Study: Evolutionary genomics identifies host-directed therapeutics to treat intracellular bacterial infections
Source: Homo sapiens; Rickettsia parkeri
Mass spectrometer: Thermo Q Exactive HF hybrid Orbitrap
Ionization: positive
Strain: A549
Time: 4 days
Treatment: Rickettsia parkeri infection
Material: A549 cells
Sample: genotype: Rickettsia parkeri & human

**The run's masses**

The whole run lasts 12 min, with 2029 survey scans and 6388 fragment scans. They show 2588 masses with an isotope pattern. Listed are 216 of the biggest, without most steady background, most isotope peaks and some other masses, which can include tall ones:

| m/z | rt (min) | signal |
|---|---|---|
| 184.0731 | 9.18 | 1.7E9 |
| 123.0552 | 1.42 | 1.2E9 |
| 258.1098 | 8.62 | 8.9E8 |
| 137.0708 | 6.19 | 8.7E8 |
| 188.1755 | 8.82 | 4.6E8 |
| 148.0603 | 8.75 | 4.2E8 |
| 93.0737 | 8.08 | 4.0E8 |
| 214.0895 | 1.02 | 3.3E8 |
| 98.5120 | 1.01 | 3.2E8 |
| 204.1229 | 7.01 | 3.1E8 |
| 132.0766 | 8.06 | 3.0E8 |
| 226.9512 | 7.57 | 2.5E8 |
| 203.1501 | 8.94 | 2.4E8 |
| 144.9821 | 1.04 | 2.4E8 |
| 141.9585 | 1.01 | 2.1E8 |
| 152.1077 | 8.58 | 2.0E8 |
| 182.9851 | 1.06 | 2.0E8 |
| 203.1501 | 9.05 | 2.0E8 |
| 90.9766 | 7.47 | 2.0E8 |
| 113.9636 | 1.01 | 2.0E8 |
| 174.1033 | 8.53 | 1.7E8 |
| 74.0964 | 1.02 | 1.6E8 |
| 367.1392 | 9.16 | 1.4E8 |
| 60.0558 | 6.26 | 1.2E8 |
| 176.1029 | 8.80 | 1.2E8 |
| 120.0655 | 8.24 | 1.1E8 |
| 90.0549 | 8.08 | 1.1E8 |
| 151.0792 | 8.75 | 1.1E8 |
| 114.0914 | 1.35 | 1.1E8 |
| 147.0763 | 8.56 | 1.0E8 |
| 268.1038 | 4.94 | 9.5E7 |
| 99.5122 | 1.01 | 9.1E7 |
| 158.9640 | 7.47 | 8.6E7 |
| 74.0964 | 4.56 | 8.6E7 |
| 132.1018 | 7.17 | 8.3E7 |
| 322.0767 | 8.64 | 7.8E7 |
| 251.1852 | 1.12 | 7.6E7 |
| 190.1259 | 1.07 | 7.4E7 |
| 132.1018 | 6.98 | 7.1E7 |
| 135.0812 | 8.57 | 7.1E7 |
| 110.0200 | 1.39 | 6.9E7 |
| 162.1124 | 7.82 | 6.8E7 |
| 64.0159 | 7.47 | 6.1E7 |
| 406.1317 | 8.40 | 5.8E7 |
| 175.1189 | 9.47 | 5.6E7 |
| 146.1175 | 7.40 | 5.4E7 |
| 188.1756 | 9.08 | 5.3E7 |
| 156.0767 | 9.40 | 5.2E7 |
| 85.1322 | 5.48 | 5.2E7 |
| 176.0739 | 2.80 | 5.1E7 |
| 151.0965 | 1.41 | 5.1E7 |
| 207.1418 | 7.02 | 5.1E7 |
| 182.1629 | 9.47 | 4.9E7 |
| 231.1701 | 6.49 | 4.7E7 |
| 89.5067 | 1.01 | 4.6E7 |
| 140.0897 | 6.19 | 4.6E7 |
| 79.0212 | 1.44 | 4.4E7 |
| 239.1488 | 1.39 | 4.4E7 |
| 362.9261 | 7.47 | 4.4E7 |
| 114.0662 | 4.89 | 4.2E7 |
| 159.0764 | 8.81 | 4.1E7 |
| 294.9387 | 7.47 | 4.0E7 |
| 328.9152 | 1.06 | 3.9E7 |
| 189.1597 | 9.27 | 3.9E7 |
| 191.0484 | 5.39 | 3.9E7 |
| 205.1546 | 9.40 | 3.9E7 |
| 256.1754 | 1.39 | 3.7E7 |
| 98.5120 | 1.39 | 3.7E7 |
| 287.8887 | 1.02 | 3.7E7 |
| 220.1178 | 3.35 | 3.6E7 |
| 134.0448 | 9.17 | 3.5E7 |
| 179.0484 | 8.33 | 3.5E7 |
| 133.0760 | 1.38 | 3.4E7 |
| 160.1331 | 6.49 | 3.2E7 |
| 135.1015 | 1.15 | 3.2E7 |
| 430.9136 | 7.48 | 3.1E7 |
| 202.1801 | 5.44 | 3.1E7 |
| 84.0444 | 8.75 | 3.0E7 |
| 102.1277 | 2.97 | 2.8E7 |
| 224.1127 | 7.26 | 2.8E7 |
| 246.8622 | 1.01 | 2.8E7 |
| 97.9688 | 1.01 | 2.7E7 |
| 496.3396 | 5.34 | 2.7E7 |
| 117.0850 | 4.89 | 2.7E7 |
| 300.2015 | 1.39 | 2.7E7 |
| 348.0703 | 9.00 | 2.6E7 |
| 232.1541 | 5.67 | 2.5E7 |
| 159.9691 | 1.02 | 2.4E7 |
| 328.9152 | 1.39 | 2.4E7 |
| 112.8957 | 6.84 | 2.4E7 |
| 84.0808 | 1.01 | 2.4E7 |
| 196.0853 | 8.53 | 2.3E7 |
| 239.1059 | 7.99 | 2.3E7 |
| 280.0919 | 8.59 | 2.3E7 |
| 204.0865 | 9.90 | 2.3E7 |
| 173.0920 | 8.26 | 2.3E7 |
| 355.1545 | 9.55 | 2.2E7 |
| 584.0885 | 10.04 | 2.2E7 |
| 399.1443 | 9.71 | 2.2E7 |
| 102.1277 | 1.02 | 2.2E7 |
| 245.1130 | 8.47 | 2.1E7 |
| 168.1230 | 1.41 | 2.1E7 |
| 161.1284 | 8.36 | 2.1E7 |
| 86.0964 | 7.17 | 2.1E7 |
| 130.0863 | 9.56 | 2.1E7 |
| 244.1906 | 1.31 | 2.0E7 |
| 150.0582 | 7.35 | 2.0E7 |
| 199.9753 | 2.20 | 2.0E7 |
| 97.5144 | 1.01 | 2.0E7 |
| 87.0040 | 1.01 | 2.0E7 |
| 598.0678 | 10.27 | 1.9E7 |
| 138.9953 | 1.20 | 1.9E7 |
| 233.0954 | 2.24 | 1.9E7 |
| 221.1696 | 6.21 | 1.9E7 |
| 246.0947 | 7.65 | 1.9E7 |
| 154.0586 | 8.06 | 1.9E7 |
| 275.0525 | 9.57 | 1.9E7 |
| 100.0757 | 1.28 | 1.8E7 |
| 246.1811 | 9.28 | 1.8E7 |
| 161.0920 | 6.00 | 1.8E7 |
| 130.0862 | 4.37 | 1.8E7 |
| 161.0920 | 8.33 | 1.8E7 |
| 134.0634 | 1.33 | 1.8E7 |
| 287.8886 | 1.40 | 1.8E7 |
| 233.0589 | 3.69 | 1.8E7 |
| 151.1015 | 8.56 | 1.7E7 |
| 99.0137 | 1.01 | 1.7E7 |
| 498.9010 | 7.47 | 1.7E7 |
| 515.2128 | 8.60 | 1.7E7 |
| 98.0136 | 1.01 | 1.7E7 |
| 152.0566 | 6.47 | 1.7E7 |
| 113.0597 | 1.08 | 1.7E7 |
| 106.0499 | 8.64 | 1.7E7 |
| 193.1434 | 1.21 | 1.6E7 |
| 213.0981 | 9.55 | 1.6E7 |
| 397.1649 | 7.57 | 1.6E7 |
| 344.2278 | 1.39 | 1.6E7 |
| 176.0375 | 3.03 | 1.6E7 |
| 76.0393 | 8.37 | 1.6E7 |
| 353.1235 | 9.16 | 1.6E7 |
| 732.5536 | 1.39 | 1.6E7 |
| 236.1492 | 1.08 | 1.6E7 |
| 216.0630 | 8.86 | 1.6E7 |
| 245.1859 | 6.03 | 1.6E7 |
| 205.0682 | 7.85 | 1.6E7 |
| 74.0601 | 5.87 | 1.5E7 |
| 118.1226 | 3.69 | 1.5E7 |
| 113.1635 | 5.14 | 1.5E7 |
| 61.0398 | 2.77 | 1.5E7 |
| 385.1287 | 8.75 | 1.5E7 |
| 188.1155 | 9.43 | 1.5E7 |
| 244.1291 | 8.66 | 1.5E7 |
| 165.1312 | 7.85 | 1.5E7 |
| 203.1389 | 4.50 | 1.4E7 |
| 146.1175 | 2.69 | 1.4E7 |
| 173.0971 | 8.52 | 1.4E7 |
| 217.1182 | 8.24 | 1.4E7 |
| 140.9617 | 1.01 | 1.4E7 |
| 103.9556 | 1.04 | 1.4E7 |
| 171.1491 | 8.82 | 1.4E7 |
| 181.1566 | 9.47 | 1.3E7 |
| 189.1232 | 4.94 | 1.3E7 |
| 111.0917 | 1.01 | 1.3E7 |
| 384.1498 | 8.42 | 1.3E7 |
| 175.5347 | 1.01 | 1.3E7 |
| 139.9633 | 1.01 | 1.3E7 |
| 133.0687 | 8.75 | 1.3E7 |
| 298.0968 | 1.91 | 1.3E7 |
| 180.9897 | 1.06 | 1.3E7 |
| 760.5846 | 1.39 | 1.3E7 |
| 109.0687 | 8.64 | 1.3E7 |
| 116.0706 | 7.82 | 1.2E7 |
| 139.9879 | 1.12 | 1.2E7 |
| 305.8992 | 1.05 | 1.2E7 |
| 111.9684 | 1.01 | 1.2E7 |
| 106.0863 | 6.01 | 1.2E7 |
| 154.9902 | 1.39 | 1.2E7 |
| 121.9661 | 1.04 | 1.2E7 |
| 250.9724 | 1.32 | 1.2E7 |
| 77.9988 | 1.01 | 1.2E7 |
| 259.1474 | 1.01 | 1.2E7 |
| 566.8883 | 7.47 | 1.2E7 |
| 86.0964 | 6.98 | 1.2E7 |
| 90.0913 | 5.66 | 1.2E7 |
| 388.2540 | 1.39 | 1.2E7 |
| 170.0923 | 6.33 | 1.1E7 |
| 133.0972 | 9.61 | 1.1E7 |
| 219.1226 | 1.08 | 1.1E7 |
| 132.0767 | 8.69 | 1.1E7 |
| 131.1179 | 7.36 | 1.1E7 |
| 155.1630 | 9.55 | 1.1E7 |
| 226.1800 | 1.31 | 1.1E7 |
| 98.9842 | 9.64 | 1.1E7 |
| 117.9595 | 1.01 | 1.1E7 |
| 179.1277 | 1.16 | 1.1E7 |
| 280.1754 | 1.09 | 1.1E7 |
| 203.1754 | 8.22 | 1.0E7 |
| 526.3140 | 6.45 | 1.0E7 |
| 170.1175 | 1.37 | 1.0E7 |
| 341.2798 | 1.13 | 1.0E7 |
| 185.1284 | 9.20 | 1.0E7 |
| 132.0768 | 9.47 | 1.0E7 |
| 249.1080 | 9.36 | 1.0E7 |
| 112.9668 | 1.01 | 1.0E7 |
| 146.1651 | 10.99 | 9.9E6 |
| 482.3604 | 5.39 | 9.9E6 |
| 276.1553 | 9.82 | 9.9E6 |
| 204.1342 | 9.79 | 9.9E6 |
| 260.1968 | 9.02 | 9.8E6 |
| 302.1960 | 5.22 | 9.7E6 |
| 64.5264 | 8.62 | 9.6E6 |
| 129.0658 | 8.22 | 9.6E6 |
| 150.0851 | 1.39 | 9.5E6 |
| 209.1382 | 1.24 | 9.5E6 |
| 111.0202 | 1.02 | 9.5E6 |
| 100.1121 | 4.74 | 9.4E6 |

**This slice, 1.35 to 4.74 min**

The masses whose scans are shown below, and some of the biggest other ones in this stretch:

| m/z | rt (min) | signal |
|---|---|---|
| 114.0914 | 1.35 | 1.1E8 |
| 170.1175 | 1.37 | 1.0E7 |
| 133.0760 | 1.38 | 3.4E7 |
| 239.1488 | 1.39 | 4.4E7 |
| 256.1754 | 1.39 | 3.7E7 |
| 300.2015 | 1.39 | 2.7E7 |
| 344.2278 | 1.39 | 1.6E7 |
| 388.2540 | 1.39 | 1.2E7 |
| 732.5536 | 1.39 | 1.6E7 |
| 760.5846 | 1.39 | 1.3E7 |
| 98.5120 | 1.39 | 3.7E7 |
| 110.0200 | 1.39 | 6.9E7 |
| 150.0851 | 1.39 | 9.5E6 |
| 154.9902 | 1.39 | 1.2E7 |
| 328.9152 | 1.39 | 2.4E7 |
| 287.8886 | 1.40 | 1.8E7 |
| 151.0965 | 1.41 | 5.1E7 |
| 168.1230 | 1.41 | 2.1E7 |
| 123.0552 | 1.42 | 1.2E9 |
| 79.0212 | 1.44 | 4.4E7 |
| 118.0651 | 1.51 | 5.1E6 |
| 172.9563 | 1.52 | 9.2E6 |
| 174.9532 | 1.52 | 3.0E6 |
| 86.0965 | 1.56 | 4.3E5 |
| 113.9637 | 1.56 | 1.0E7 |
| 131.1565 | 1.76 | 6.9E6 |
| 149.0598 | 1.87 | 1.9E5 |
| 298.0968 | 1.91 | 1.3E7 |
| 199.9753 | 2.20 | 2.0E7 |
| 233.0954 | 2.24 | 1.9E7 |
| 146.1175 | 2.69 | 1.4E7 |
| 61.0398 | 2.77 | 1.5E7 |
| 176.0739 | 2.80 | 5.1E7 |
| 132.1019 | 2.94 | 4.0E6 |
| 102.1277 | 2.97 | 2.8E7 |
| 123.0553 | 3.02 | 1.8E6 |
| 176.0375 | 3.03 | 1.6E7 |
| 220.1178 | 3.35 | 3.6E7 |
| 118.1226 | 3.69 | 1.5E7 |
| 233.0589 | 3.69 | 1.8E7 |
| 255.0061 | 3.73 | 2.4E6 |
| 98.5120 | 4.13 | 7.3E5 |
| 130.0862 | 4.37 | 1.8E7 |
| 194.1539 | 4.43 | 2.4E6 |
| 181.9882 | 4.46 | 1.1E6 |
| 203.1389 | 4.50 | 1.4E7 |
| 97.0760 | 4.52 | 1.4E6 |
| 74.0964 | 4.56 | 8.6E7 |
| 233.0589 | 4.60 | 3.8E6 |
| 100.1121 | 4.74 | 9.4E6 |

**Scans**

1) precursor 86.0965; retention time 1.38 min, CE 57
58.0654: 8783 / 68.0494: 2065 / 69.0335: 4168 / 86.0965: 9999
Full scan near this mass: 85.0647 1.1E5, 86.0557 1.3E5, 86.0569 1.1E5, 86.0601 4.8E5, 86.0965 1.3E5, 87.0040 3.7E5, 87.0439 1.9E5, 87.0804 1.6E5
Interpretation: Ion C5H12N+, likely [M+H]+ of C5H11N; structure open. Estimated probability 0.87. The spectrum may be mixed.
Fragment ions: 58.0654: C3H8N+ (C2H4 lost); 86.0965: C5H12N+ precursor

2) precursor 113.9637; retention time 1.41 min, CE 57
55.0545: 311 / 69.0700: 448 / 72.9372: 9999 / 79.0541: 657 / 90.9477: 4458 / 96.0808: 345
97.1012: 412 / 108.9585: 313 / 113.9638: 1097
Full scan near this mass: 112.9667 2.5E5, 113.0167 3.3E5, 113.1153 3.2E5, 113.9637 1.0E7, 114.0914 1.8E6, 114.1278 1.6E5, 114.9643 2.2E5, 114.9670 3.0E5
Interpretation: Likely iron adduct ion: FeC2H4NO+. Estimated probability 0.97.

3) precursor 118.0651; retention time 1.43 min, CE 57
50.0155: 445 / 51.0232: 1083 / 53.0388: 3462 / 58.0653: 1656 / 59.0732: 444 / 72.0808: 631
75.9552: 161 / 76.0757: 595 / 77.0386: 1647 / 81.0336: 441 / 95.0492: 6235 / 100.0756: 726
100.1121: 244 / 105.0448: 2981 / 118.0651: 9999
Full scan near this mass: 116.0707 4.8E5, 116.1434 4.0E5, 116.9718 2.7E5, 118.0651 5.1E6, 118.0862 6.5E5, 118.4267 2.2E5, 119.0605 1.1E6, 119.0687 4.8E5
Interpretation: Ion formula C8H8N+; adduct and structure open.

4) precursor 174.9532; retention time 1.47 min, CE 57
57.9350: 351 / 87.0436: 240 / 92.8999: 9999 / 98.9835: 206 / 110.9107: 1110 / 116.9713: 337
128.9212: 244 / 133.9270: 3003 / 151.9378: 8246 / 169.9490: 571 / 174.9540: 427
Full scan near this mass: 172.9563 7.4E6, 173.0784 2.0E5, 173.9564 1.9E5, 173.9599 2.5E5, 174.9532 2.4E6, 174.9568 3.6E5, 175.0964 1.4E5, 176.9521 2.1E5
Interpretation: Reads as inorganic or metal-containing ion. Estimated probability 0.80.

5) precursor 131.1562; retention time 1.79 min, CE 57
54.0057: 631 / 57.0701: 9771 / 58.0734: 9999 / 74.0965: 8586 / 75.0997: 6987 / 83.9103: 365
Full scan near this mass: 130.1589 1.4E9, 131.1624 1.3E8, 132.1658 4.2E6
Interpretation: By mass alone: 74.0965 C4H12N+, 57.0701 C4H9+. Formula: undetermined. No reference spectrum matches. The spectrum may be mixed.

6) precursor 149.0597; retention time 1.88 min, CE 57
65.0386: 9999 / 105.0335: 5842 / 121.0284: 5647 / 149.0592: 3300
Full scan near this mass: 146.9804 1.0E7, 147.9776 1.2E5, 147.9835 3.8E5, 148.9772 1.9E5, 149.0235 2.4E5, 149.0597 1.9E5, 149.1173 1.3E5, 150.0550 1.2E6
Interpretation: Ion C9H9O2+, likely [M+H]+ of C9H8O2; structure open. Estimated probability 0.89. The spectrum may be mixed.
Fragment ions: 65.0386: C5H5+ (C4H4O2 lost); 105.0335: C7H5O+ (C2H4O lost); 121.0284: C7H5O2+ (C2H4 lost); 149.0592: C9H9O2+ precursor

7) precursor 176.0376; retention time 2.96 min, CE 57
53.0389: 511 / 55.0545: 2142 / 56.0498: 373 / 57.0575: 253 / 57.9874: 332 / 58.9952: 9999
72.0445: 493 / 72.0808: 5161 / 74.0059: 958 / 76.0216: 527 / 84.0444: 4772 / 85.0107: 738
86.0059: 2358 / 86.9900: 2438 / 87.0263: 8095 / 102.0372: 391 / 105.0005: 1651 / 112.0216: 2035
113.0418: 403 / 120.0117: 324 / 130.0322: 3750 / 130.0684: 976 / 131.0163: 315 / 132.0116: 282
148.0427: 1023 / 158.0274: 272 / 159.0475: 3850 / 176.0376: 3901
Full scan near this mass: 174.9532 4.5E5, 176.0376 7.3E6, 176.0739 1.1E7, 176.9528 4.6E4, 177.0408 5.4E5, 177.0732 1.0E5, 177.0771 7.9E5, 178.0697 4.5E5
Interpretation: Ion formula C6H10NO3S+; adduct and structure open. Estimated probability 0.93. Likely class: Carboxylic acids and derivatives.
Fragment ions: 53.0389: C4H5+ (C2H5NO3S lost); 55.0545: C4H7+ (C2H3NO3S lost); 58.9952: C2H3S+ (C4H7NO3 lost); 72.0445: C3H6NO+ (C3H4O2S lost); 72.0808: C4H10N+ (C2O3S lost); 74.0059: C2H4NS+ (C4H6O3 lost); 76.0216: C2H6NS+ (C4H4O3 lost); 84.0444: C4H6NO+ (C2H4O2S lost); 85.0107: C4H5S+ (C2H5NO3 lost); 86.0059: C3H4NS+ (C3H6O3 lost); 86.9900: C3H3OS+ (C3H7NO2 lost); 87.0263: C4H7S+ (C2H3NO3 lost); 105.0005: C3H5O2S+ (C3H5NO lost); 112.0216: C5H6NS+ (CH2O2 + H2O lost); 130.0322: C5H8NOS+ (CH2O2 lost); 148.0427: C5H10NO2S+ (CO lost); 176.0376: C6H10NO3S+ precursor
Chance of each structure: 6-methyl-5-oxothiomorpholine-3-carboxylic acid, CC1SCC(C(=O)O)NC1=O as [M+H]+ 0.26; 2-amino-3-(2-hydroxypropanoylsulfanyl)propanoic acid, CC(O)C(=O)SCC(N)C(=O)O as [M+H-H2O]+ 0.04; CC(O)C1=NC(C(=O)O)CS1 as [M+H]+ 0.04; 5-methyl-6-oxothiomorpholine-3-carboxylic acid, CC1NC(C(=O)O)CSC1=O as [M+H]+ 0.03; something else 0.63

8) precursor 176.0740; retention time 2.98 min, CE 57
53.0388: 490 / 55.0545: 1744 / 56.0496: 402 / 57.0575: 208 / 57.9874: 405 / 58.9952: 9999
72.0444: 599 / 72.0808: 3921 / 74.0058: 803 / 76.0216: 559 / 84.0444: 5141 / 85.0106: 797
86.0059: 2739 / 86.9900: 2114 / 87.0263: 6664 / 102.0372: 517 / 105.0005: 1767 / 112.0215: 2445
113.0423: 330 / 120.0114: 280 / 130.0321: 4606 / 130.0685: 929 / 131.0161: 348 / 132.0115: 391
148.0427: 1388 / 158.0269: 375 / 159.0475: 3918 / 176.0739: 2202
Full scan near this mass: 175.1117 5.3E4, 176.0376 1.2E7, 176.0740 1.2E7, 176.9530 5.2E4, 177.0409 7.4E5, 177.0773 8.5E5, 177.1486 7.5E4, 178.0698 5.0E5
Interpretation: Ion C7H14NO2S+, likely [M+H]+ of C7H13NO2S; structure open. Estimated probability 0.82.
Fragment ions: 53.0388: C4H5+ (C3H9NO2S lost); 55.0545: C4H7+ (C3H7NO2S lost); 56.0496: C3H6N+ (C4H8O2S lost); 58.9952: C2H3S+ (C5H11NO2 lost); 72.0444: C3H6NO+ (C4H8OS lost); 72.0808: C4H10N+ (C3H4O2S lost); 74.0058: C2H4NS+ (C5H10O2 lost); 76.0216: C2H6NS+ (C5H8O2 lost); 84.0444: C4H6NO+ (C3H8OS lost); 85.0106: C4H5S+ (C3H9NO2 lost); 86.0059: C3H4NS+ (C4H10O2 lost); 86.9900: C3H3OS+ (C4H11NO lost); 87.0263: C4H7S+ (C3H7NO2 lost); 102.0372: C4H8NS+ (C3H6O2 lost); 105.0005: C3H5O2S+ (C4H9N lost); 112.0215: C5H6NS+; 130.0321: C5H8NOS+ (C2H6O lost); 130.0685: C6H12NS+ (CH2O2 lost); 148.0427: C5H10NO2S+ (C2H4 lost); 159.0475: C7H11O2S+ (NH3 lost); 176.0739: C7H14NO2S+ precursor
Chance of each structure for C7H13NO2S [M+H]+: 2-propyl-1,3-thiazolidine-4-carboxylic acid, CCCC1NC(C(=O)O)CS1 0.18; 2-propan-2-yl-1,3-thiazolidine-4-carboxylic acid, CC(C)C1NC(C(=O)O)CS1 0.07; something else 0.75

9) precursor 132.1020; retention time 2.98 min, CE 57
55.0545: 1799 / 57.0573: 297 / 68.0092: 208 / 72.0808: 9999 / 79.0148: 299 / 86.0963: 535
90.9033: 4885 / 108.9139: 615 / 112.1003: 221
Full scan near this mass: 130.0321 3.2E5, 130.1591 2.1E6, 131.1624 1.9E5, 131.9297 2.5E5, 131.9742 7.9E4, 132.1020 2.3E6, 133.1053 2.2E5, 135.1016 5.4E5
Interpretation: Ion C6H14NO2+, likely [M+H]+ of C6H13NO2; structure open. Estimated probability 0.97.
Fragment ions: 55.0545: C4H7+ (C2H7NO2 lost); 72.0808: C4H10N+ (C2H4O2 lost); 86.0963: C5H12N+ (CH2O2 lost)
Chance of each structure for C6H13NO2 [M+H]+: Valine methyl ester, COC(=O)C(N)C(C)C 0.46; beta-Homovaline, CC(C)C(N)CC(=O)O 0.04; something else 0.50

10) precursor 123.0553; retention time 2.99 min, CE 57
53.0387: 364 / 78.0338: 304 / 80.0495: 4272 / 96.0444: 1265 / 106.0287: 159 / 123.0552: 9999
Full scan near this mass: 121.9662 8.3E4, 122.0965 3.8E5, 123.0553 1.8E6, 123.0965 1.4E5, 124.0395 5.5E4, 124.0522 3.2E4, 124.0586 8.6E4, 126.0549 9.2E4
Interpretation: Putatively Nicotinamide (C6H6N2O, [M+H]+): NC(=O)c1cccnc1. Class: Organoheterocyclic compounds / Pyridines and derivatives.
Fragment ions: 53.0387: C4H5+ (C2H2N2O lost); 78.0338: C5H4N+ (CH3NO lost); 80.0495: C5H6N+ (HNCO lost); 96.0444: C5H6NO+ (HCN lost); 106.0287: C6H4NO+ (NH3 lost); 123.0552: C6H7N2O+ precursor

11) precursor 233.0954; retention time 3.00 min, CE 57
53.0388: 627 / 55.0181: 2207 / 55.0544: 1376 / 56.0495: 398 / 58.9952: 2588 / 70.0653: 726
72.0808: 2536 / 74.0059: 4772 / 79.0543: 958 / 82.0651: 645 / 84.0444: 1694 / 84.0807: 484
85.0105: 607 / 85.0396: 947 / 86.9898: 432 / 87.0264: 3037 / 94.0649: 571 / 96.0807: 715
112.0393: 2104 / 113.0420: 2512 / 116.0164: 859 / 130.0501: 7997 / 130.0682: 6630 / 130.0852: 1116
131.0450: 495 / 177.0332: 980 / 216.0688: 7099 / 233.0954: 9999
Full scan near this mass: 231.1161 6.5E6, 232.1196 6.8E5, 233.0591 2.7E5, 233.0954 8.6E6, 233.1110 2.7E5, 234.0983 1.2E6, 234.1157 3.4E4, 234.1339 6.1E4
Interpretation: Ion C9H17N2O3S+, likely [M+H]+ of C9H16N2O3S; structure open. Estimated probability 0.99.
Fragment ions: 53.0388: C4H5+ (C5H12N2O3S lost); 55.0181: C3H3O+ (C6H14N2O2S lost); 55.0544: C4H7+ (C5H10N2O3S lost); 56.0495: C3H6N+ (C6H11NO3S lost); 58.9952: C2H3S+ (C7H14N2O3 lost); 70.0653: C4H8N+ (C5H9NO3S lost); 72.0808: C4H10N+ (C5H7NO3S lost); 74.0059: C2H4NS+ (C7H13NO3 lost); 79.0543: C6H7+ (C3H10N2O3S lost); 82.0651: C5H8N+ (C4H9NO3S lost); 84.0444: C4H6NO+ (C5H11NO2S lost); 84.0807: C5H10N+ (C4H7NO3S lost); 85.0105: C4H5S+ (C5H12N2O3 lost); 85.0396: C3H5N2O+ (C6H12O2S lost); 86.9898: C3H3OS+ (C6H14N2O2 lost); 87.0264: C4H7S+ (C5H10N2O3 lost); 94.0649: C6H8N+ (C3H9NO3S lost); 96.0807: C6H10N+ (C3H7NO3S lost); 112.0393: C5H6NO2+ (C4H11NOS lost); 113.0420: C6H9S+ (C3H8N2O3 lost); 116.0164: C4H6NOS+ (C5H11NO2 lost); 130.0501: C5H8NO3+ (C4H9NS lost); 130.0682: C6H12NS+ (C3H5NO3 lost); 131.0450: C4H7N2O3+ (C5H10S lost); 177.0332: C5H9N2O3S+ (C4H8 lost); 216.0688: C9H14NO3S+ (NH3 lost); 233.0954: C9H17N2O3S+ precursor

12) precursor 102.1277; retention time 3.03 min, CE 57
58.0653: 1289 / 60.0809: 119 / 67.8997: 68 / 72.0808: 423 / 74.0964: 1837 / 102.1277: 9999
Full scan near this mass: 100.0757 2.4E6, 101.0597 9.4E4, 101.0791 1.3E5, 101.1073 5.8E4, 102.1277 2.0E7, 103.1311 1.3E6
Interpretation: Ion formula C6H16N+; adduct and structure open. Estimated probability 1.00. Likely class: Organonitrogen compounds.
Fragment ions: 58.0653: C3H8N+ (C3H8 lost); 60.0809: C3H10N+ (C3H6 lost); 72.0808: C4H10N+ (C2H6 lost); 74.0964: C4H12N+ (C2H4 lost); 102.1277: C6H16N+ precursor

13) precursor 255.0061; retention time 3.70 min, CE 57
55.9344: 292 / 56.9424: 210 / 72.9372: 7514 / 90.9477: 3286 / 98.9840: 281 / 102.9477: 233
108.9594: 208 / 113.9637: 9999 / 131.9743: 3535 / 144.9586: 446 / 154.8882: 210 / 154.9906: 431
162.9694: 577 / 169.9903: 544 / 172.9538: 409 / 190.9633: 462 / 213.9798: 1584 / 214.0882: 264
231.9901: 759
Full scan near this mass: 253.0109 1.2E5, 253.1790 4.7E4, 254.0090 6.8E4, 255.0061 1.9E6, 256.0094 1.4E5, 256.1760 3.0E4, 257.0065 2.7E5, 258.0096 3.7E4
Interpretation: Reads as inorganic or metal-containing ion. Estimated probability 0.80.

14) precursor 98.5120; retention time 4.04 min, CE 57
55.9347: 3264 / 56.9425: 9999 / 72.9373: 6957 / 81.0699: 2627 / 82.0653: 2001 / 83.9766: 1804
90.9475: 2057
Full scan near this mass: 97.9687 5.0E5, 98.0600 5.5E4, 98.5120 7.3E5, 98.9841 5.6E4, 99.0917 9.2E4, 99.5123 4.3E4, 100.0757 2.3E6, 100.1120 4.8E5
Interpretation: Formula: undetermined. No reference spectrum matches.

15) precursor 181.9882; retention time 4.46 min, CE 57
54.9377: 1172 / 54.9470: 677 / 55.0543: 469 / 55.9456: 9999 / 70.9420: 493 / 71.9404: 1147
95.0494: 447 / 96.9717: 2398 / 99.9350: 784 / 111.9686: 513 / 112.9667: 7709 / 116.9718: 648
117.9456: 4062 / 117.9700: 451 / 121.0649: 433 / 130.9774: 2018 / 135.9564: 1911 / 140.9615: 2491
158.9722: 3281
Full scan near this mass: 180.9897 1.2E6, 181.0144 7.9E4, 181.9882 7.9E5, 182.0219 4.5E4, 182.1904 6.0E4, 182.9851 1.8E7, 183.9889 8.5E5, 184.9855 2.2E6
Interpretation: Reads as inorganic or metal-containing ion. Estimated probability 0.80.

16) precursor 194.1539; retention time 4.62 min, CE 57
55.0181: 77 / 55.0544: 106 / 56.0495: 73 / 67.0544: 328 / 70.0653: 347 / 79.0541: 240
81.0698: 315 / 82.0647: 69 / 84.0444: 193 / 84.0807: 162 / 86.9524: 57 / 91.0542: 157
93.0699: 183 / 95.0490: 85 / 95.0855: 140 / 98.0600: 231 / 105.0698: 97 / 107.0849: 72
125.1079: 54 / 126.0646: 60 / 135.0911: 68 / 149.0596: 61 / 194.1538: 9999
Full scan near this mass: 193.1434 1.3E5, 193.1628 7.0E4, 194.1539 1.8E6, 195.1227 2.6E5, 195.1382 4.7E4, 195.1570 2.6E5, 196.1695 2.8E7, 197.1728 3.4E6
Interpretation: Ion C12H20NO+, likely [M+H]+ of C12H19NO; structure open. Estimated probability 0.85.
Fragment ions: 55.0181: C3H3O+ (C9H17N lost); 55.0544: C4H7+ (C8H13NO lost); 56.0495: C3H6N+ (C9H14O lost); 67.0544: C5H7+ (C7H13NO lost); 70.0653: C4H8N+ (C8H12O lost); 79.0541: C6H7+ (C6H13NO lost); 81.0698: C6H9+ (C6H11NO lost); 82.0647: C5H8N+ (C7H12O lost); 84.0444: C4H6NO+ (C8H14 lost); 84.0807: C5H10N+ (C7H10O lost); 91.0542: C7H7+ (C5H13NO lost); 93.0699: C7H9+ (C5H11NO lost); 95.0490: C6H7O+ (C6H13N lost); 95.0855: C7H11+ (C5H9NO lost); 98.0600: C5H8NO+ (C7H12 lost); 105.0698: C8H9+ (C4H11NO lost); 107.0849: C8H11+ (C4H9NO lost); 194.1538: C12H20NO+ precursor
Chance of each structure for C12H19NO [M+H]+: 1-azatricyclo[7.3.1.05,13]tridecan-2-one, O=C1CCC2CCCC3CCCN1C32 0.15; 4-methyl-9-azatricyclo[7.3.0.03,5]dodecan-8-one, CC1C2CCC(=O)N3CCCC3CC12 0.06; C=CCC1CCCC(=O)N2CCCC12 0.05; something else 0.74

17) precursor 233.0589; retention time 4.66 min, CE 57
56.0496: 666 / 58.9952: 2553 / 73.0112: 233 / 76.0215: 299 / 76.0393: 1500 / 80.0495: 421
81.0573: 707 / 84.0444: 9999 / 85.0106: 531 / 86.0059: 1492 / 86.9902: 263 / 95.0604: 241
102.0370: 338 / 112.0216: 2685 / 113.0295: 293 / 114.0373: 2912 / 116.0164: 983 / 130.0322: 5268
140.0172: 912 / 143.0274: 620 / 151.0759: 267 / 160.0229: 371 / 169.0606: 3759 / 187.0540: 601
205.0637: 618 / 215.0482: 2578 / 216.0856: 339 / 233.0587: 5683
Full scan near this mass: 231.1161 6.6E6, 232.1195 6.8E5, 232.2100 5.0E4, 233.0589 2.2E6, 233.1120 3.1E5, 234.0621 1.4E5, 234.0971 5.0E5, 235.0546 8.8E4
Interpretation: Ion formula C8H13N2O4S+; adduct and structure open. Estimated probability 0.93.
Fragment ions: 56.0496: C3H6N+ (C5H7NO4S lost); 58.9952: C2H3S+ (C6H10N2O4 lost); 76.0393: C2H6NO2+ (C6H7NO2S lost); 80.0495: C5H6N+ (C3H7NO4S lost); 84.0444: C4H6NO+ (C4H7NO3S lost); 85.0106: C4H5S+ (C4H8N2O4 lost); 86.0059: C3H4NS+ (C5H9NO4 lost); 112.0216: C5H6NS+ (C3H7NO4 lost); 114.0373: C5H8NS+ (C3H5NO4 lost); 116.0164: C4H6NOS+ (C4H7NO3 lost); 130.0322: C5H8NOS+ (C3H5NO3 lost); 140.0172: C6H6NOS+ (C2H7NO3 lost); 143.0274: C5H7N2OS+ (C3H6O3 lost); 169.0606: C7H9N2O3+ (CH4OS lost); 187.0540: C7H11N2O2S+ (CH2O2 lost); 205.0637: C7H13N2O3S+ (CO lost); 215.0482: C8H11N2O3S+ (H2O lost); 233.0587: C8H13N2O4S+ precursor

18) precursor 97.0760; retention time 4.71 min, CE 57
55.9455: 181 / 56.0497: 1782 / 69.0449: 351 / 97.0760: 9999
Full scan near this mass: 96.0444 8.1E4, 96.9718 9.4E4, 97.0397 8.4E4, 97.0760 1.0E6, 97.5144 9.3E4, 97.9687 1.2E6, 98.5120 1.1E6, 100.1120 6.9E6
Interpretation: Ion formula C5H9N2+; adduct and structure open. Estimated probability 1.00. Likely class: Azoles.
Fragment ions: 56.0497: C3H6N+ (C2H3N lost); 69.0449: C3H5N2+ (C2H4 lost); 97.0760: C5H9N2+ precursor

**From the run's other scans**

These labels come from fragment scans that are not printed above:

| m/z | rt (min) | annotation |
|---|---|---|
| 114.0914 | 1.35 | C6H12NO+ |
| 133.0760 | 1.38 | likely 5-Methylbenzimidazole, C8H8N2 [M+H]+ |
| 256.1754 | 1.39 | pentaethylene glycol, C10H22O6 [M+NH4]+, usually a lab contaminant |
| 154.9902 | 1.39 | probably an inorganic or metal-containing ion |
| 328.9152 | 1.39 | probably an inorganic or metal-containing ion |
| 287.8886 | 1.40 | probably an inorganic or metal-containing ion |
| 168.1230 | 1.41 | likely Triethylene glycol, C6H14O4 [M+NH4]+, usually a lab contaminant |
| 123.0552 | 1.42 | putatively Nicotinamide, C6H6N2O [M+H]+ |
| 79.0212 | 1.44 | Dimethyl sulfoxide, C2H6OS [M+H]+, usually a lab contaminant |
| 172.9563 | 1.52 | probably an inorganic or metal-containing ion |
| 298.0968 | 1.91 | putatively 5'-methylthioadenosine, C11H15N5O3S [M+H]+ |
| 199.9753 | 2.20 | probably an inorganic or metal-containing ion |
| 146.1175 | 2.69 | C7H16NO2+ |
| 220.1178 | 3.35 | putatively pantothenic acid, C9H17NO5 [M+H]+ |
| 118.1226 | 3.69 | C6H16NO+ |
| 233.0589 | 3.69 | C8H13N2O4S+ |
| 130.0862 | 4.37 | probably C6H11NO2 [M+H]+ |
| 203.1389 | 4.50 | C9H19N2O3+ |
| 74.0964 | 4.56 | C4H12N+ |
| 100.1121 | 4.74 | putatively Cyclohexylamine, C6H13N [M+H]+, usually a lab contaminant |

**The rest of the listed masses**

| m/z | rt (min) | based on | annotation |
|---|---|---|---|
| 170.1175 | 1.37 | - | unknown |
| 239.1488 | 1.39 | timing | probably [M+H]+ of the molecule that gives 256.1754 (pentaethylene glycol), usually a lab contaminant |
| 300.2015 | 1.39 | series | likely a PEG-type polymer or detergent, one of a series 44.026 Da apart in neutral mass |
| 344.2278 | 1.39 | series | likely a PEG-type polymer or detergent, one of a series 44.026 Da apart in neutral mass |
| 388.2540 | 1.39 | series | likely a PEG-type polymer or detergent, one of a series 44.026 Da apart in neutral mass |
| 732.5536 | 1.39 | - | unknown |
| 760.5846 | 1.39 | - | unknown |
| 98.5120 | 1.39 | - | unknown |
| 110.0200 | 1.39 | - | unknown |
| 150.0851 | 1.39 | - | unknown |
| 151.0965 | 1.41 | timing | probably [M+H]+ of the molecule that gives 168.1230 (likely Triethylene glycol), usually a lab contaminant |
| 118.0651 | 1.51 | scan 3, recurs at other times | probably C8H8N+ (perhaps background, or a peak's tail) |
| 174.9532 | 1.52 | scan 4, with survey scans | probably an isotope peak of 172.9563 |
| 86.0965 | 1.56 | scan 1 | probably C5H11N [M+H]+ (the spectrum may be mixed) |
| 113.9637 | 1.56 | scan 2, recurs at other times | probably an iron adduct ion (perhaps background, or a peak's tail) |
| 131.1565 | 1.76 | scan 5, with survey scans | probably an isotope peak of 130.1589 |
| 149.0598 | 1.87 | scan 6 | probably C9H8O2 [M+H]+ (the spectrum may be mixed) |
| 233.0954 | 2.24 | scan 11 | probably C9H16N2O3S [M+H]+ |
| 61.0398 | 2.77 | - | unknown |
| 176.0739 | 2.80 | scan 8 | probably C7H13NO2S [M+H]+ |
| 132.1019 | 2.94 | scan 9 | probably C6H13NO2 [M+H]+ |
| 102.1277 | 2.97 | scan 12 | C6H16N+ |
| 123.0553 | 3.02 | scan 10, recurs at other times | putatively Nicotinamide, C6H6N2O [M+H]+ (perhaps background, or a peak's tail) |
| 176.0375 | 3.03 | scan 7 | C6H10NO3S+ |
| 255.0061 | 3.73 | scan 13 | probably an inorganic or metal-containing ion |
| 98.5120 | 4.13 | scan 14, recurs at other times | unknown (perhaps background, or a peak's tail) |
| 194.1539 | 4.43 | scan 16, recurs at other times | probably C12H19NO [M+H]+ (perhaps background, or a peak's tail) |
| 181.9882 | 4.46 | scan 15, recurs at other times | probably an inorganic or metal-containing ion (perhaps background, or a peak's tail) |
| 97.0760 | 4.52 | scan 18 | C5H9N2+ |
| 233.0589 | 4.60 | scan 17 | C8H13N2O4S+ |

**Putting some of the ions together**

- At 1.39 min, 2 masses probably come from one molecule, pentaethylene glycol (C10H22O6), usually a lab contaminant: 256.1754 [M+NH4]+ and 239.1488 [M+H]+.
- At 1.41 min, 2 masses probably come from one molecule, likely Triethylene glycol (C6H14O4), usually a lab contaminant: 168.1230 [M+NH4]+ and 151.0965 [M+H]+.